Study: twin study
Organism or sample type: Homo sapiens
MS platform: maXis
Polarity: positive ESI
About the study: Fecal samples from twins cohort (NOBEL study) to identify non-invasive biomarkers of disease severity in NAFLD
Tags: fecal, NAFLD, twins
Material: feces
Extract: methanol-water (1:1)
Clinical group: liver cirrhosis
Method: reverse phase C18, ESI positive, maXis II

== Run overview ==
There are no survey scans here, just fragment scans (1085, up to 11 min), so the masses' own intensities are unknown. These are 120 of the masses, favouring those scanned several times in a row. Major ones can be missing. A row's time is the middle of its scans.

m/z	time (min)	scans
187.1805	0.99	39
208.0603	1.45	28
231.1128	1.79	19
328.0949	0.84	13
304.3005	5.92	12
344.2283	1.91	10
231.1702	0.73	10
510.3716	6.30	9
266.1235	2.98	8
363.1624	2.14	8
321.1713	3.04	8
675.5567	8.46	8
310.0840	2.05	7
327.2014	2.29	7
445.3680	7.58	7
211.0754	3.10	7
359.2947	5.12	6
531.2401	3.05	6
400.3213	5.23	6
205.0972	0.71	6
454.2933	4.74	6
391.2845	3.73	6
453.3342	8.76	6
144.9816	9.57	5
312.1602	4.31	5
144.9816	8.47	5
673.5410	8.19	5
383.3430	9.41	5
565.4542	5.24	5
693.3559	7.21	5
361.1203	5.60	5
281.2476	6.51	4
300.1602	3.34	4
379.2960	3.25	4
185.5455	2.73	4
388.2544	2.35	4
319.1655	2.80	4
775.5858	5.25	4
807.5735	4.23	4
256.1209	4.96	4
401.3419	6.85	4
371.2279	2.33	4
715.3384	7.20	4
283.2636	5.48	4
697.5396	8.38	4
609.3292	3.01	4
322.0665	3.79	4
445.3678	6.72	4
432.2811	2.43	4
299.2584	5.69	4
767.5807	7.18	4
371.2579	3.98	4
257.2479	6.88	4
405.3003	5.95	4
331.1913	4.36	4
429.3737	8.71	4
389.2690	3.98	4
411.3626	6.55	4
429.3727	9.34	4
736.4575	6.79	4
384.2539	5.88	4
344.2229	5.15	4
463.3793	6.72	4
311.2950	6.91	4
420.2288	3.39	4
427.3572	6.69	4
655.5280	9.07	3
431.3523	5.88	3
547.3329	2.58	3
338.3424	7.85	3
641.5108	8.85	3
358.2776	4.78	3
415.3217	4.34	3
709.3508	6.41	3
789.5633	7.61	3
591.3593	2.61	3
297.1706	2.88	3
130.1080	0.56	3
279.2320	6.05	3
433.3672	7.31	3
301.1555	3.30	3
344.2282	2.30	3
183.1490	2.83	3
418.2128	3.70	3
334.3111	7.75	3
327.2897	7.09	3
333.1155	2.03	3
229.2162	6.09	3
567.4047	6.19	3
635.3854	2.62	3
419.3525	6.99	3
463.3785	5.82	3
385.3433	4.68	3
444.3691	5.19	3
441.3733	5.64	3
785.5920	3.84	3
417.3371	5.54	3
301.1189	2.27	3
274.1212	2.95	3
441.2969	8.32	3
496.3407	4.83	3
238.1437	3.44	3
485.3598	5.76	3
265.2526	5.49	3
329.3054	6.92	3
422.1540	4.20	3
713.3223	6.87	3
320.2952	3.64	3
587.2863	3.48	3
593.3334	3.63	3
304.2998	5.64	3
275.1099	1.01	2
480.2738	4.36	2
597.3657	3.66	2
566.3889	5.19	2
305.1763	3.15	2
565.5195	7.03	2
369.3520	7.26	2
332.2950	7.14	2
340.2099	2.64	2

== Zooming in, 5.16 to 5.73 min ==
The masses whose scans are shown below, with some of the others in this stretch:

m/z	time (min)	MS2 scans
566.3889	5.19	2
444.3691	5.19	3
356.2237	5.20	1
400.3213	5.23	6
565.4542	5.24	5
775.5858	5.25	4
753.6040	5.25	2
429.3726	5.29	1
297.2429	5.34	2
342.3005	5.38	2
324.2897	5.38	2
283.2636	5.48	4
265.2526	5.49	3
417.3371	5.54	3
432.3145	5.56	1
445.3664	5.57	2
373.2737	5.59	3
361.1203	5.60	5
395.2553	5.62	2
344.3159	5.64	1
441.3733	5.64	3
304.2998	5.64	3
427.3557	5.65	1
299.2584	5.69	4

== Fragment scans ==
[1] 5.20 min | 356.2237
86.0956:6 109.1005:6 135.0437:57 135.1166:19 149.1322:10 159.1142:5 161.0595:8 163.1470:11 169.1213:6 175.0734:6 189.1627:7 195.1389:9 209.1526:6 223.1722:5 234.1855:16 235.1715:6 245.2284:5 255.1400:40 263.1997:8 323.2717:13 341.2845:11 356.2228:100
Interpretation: By mass alone: 163.1470 C12H19+, 149.1322 C11H17+, 135.1166 C10H15+, 109.1005 C8H13+, 86.0956 C5H12N+.

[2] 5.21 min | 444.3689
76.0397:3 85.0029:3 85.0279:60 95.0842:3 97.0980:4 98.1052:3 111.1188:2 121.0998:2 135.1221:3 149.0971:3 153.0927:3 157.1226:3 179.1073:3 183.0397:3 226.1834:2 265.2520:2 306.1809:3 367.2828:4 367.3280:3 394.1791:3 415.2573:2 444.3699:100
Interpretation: Candidate ion formulas, none certain: C25H50NO5+ 0.67. If C25H50NO5+: peaks explained: 367.2828 C22H39O4+, 265.2520 C18H33O+, 121.0998 C9H13+, 95.0842 C7H11+, 85.0279 C4H5O2+.

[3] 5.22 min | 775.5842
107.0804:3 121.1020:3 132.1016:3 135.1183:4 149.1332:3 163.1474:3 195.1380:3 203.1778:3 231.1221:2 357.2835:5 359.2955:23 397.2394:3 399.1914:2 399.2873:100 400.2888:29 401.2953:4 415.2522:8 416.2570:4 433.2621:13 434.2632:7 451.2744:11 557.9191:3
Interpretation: Composition C48H80NaO6+; not identified further. (p = 0.99). Class: Steroids and steroid derivatives.
Assigned peaks: 399.2873 C26H39O3+

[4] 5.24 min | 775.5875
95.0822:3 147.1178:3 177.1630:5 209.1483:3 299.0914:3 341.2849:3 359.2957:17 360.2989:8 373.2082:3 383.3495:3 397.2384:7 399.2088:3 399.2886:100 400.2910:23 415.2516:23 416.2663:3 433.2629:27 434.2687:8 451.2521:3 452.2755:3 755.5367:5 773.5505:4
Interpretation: Composition C48H80NaO6+; not identified further. (p = 0.99).
Assigned peaks: 177.1630 C13H21+; 399.2886 C26H39O3+

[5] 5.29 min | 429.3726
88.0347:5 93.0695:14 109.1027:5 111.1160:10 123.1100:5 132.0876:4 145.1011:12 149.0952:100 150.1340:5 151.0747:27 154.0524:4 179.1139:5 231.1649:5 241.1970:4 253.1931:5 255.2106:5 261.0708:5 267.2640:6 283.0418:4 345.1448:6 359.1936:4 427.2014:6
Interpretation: Composition C29H49O2+; not identified further. (p = 0.95).
Assigned peaks: 93.0695 C7H9+; 111.1160 C8H15+; 145.1011 C11H13+; 149.0952 C10H13O+; 151.0747 C9H11O2+; 255.2106 C19H27+

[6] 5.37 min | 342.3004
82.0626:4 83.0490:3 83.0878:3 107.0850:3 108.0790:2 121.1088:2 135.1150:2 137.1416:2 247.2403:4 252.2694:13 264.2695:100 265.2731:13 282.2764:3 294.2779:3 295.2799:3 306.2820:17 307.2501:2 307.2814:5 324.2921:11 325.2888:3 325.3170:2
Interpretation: Composition C20H40NO3+; not identified further. This ion alone may not settle the call.

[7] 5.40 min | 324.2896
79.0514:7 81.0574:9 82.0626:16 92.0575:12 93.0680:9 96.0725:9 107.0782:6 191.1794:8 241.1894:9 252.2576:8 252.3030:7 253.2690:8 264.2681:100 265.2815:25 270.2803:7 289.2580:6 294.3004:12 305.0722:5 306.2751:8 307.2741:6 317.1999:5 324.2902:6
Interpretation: Composition C20H38NO2+; not identified further. (p = 0.99).
Assigned peaks: 191.1794 C14H23+; 264.2681 C18H34N+ loss of C2H4O2; 324.2902 C20H38NO2+ (precursor)

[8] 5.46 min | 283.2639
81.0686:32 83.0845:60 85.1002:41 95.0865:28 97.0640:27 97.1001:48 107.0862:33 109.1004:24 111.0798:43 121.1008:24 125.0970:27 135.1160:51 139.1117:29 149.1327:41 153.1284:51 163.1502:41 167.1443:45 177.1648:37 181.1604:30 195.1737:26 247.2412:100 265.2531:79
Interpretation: Composition C18H35O2+; not identified further. (p = 1.00).
Assigned peaks: 81.0686 C6H9+; 83.0845 C6H11+; 85.1002 C6H13+; 97.0640 C6H9O+; 97.1001 C7H13+; 109.1004 C8H13+; 111.0798 C7H11O+; 121.1008 C9H13+; 135.1160 C10H15+; 139.1117 C9H15O+; 149.1327 C11H17+; 195.1737 C13H23O+ loss of C5H12O; 247.2412 C18H31+ loss of 2 H2O

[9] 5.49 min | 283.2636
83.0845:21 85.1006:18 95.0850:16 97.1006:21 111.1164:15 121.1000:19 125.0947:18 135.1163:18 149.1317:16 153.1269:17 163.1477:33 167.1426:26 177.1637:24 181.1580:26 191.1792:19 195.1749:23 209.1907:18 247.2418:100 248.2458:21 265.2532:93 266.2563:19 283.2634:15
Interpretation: Composition C18H35O2+; not identified further. (p = 1.00).
Assigned peaks: 83.0845 C6H11+; 85.1006 C6H13+; 95.0850 C7H11+; 97.1006 C7H13+; 111.1164 C8H15+; 121.1000 C9H13+; 125.0947 C8H13O+; 135.1163 C10H15+; 149.1317 C11H17+; 153.1269 C10H17O+; 167.1426 C11H19O+; 181.1580 C12H21O+; 247.2418 C18H31+ loss of 2 H2O; 283.2634 C18H35O2+ (precursor)

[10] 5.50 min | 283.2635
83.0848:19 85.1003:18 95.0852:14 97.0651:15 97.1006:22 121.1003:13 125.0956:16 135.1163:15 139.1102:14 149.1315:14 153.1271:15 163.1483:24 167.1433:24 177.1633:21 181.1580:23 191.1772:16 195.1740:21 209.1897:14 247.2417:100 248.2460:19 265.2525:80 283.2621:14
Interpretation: Composition C18H35O2+; not identified further. (p = 1.00).
Assigned peaks: 83.0848 C6H11+; 85.1003 C6H13+; 95.0852 C7H11+; 97.0651 C6H9O+; 97.1006 C7H13+; 121.1003 C9H13+; 125.0956 C8H13O+; 135.1163 C10H15+; 139.1102 C9H15O+; 149.1315 C11H17+; 153.1271 C10H17O+; 181.1580 C12H21O+; 195.1740 C13H23O+ loss of C5H12O; 209.1897 C14H25O+ loss of C4H10O; 247.2417 C18H31+ loss of 2 H2O; 265.2525 C18H33O+ loss of H2O; 283.2621 C18H35O2+ (precursor)

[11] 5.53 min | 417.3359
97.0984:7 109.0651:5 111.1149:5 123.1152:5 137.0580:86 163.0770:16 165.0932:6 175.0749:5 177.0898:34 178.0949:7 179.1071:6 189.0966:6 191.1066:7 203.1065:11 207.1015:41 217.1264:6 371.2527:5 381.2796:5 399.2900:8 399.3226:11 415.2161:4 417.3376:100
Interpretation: Neutral losses: H2O to 399.3226. By mass alone: 109.0651 C7H9O+.

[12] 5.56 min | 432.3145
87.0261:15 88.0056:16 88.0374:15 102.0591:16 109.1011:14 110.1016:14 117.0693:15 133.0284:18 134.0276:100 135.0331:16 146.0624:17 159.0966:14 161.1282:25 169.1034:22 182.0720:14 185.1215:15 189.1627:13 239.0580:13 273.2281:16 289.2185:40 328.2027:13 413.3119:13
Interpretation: By mass alone: 117.0693 C9H9+, 109.1011 C8H13+.

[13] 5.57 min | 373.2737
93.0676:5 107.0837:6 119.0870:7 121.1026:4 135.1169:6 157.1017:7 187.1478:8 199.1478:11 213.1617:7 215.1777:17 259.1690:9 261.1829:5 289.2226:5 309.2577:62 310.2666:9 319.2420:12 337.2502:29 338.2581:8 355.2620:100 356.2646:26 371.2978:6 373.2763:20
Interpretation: Composition C24H37O3+; not identified further. (p = 1.00). Class: Steroids and steroid derivatives.
Assigned peaks: 135.1169 C10H15+; 187.1478 C14H19+; 199.1478 C15H19+; 213.1617 C16H21+; 215.1777 C16H23+; 259.1690 C17H23O2+; 261.1829 C17H25O2+; 309.2577 C23H33+ loss of CH2O2 + H2O; 319.2420 C24H31+ loss of 3 H2O; 337.2502 C24H33O+ loss of 2 H2O; 355.2620 C24H35O2+ loss of H2O

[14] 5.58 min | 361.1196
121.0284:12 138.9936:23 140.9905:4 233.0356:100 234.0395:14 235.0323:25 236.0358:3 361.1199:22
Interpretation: Likely Fenofibrate, CC(C)OC(=O)C(C)(C)Oc1ccc(C(=O)c2ccc(Cl)cc2)cc1 (C20H21ClO4, [M+H]+). (p = 0.86). Class: Benzene and substituted derivatives.
Candidates for C20H21ClO4 [M+H]+, with the chance of each: Fenofibrate, CC(C)OC(=O)C(C)(C)Oc1ccc(C(=O)c2ccc(Cl)cc2)cc1, p=86%; propyl 2-[4-(4-chlorobenzoyl)phenoxy]-2-methylpropanoate, CCCOC(=O)C(C)(C)Oc1ccc(C(=O)c2ccc(Cl)cc2)cc1, p=6%; none of these, p=8%
Assigned peaks: 121.0284 C7H5O2+; 138.9936 C7H4ClO+ from *C(=O)c1ccc(Cl)cc1; 233.0356 C13H10ClO2+ from *Oc1ccc(C(=O)c2ccc(Cl)cc2)cc1; 361.1199 C20H22ClO4+ (precursor)

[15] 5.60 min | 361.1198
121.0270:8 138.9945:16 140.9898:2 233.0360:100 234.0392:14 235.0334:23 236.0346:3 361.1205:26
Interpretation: Likely Fenofibrate, CC(C)OC(=O)C(C)(C)Oc1ccc(C(=O)c2ccc(Cl)cc2)cc1 (C20H21ClO4, [M+H]+). (p = 0.86). Class: Benzene and substituted derivatives.
Candidates for C20H21ClO4 [M+H]+, with the chance of each: Fenofibrate, CC(C)OC(=O)C(C)(C)Oc1ccc(C(=O)c2ccc(Cl)cc2)cc1, p=86%; propyl 2-[4-(4-chlorobenzoyl)phenoxy]-2-methylpropanoate, CCCOC(=O)C(C)(C)Oc1ccc(C(=O)c2ccc(Cl)cc2)cc1, p=6%; none of these, p=8%
Assigned peaks: 121.0270 C7H5O2+; 138.9945 C7H4ClO+ from *C(=O)c1ccc(Cl)cc1; 233.0360 C13H10ClO2+ from *Oc1ccc(C(=O)c2ccc(Cl)cc2)cc1; 361.1205 C20H22ClO4+ (precursor)

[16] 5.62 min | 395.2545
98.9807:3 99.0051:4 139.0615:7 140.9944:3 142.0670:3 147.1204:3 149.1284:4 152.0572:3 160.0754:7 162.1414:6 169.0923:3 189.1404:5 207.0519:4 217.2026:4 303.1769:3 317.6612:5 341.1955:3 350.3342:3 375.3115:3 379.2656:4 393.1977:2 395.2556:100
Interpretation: Ion formula probably C24H36NaO3+. This ion alone may not settle the call.

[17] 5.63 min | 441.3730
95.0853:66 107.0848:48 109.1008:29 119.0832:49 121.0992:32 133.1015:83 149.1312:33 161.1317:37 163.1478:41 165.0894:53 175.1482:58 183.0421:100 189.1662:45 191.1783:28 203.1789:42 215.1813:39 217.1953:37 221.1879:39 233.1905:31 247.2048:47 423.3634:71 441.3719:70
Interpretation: Composition C30H49O2+; not identified further.

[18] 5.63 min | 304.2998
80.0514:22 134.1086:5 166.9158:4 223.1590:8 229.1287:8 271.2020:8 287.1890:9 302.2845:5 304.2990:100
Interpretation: Ion formula probably C21H38N+.

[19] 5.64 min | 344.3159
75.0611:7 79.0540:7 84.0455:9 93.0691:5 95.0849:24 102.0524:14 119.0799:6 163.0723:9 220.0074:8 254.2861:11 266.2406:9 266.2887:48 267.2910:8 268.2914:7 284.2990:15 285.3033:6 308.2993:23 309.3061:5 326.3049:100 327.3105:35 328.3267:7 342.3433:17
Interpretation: Ion formula probably C20H42NO3+. The call may need more than this one scan. (p = 0.60).
Assigned peaks: 79.0540 C6H7+; 93.0691 C7H9+; 95.0849 C7H11+; 326.3049 C20H40NO2+ loss of H2O

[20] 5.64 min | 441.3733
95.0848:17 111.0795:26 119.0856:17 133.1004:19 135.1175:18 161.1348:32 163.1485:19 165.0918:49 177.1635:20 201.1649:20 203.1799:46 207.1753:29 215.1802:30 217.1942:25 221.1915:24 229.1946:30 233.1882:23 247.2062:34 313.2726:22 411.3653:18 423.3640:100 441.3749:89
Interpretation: By mass alone: 133.1004 C10H13+, 119.0856 C9H11+, 95.0848 C7H11+.

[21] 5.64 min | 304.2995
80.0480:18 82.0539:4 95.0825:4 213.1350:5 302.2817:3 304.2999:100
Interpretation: Composition C21H38N+; not identified further.

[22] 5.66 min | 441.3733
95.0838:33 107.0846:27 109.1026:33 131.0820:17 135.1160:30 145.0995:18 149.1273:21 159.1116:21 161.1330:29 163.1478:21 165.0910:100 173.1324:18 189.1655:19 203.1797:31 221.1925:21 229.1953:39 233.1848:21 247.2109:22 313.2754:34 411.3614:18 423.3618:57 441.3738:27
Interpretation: Composition C30H49O2+; not identified further.

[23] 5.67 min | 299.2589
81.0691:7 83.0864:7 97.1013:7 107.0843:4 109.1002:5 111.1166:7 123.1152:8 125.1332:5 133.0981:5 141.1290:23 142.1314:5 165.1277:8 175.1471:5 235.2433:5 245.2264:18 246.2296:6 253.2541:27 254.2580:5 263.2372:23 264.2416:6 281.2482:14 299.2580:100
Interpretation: Composition C18H35O3+; not identified further. This scan alone may not settle the call.

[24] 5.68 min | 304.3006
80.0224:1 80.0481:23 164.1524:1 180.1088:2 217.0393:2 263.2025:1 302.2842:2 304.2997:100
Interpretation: Ion formula probably C21H38N+. (p = 0.84). Class: Pyridines and derivatives.
Assigned peaks: 80.0481 C5H6N+; 304.2997 C21H38N+ (precursor)

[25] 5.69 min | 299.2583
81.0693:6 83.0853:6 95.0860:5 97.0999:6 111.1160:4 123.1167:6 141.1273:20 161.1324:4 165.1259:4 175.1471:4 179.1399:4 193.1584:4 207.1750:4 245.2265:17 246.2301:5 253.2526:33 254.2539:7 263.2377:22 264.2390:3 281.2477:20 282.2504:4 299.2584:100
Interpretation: Composition C18H35O3+; not identified further. This scan alone may not settle the call.

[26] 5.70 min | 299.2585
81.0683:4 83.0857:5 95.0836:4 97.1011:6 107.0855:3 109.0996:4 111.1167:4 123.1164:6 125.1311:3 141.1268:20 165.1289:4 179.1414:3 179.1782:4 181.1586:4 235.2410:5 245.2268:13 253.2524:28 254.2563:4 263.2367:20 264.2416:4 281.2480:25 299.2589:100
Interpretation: Neutral losses: 2 H2O to 263.2367, CH2O2 to 253.2524, CH2O2 + H2O to 235.2410. By mass alone: 141.1268 C9H17O+, 125.1311 C9H17+, 123.1164 C9H15+, 111.1167 C8H15+, 97.1011 C7H13+, 83.0857 C6H11+.

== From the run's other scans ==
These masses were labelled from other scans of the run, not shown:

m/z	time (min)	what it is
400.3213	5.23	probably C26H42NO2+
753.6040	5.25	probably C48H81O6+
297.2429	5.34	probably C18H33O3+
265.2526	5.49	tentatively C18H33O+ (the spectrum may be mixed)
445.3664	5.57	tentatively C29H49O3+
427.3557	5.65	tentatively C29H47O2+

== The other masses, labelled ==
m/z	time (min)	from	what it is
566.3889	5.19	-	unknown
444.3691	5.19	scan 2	unknown
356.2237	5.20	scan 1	unknown
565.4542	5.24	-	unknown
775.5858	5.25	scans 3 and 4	C48H80NaO6+
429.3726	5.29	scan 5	C29H49O2+
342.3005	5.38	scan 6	probably C20H40NO3+
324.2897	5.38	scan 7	C20H38NO2+
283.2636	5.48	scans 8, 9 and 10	C18H35O2+
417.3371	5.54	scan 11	unknown
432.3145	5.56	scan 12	unknown
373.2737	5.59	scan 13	C24H37O3+
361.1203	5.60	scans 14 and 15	likely Fenofibrate, C20H21ClO4 [M+H]+
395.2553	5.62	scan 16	tentatively C24H36NaO3+
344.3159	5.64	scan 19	tentatively C20H42NO3+
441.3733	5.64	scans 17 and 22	probably C30H49O2+
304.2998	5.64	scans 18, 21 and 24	tentatively C21H38N+
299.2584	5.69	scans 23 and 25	probably C18H35O3+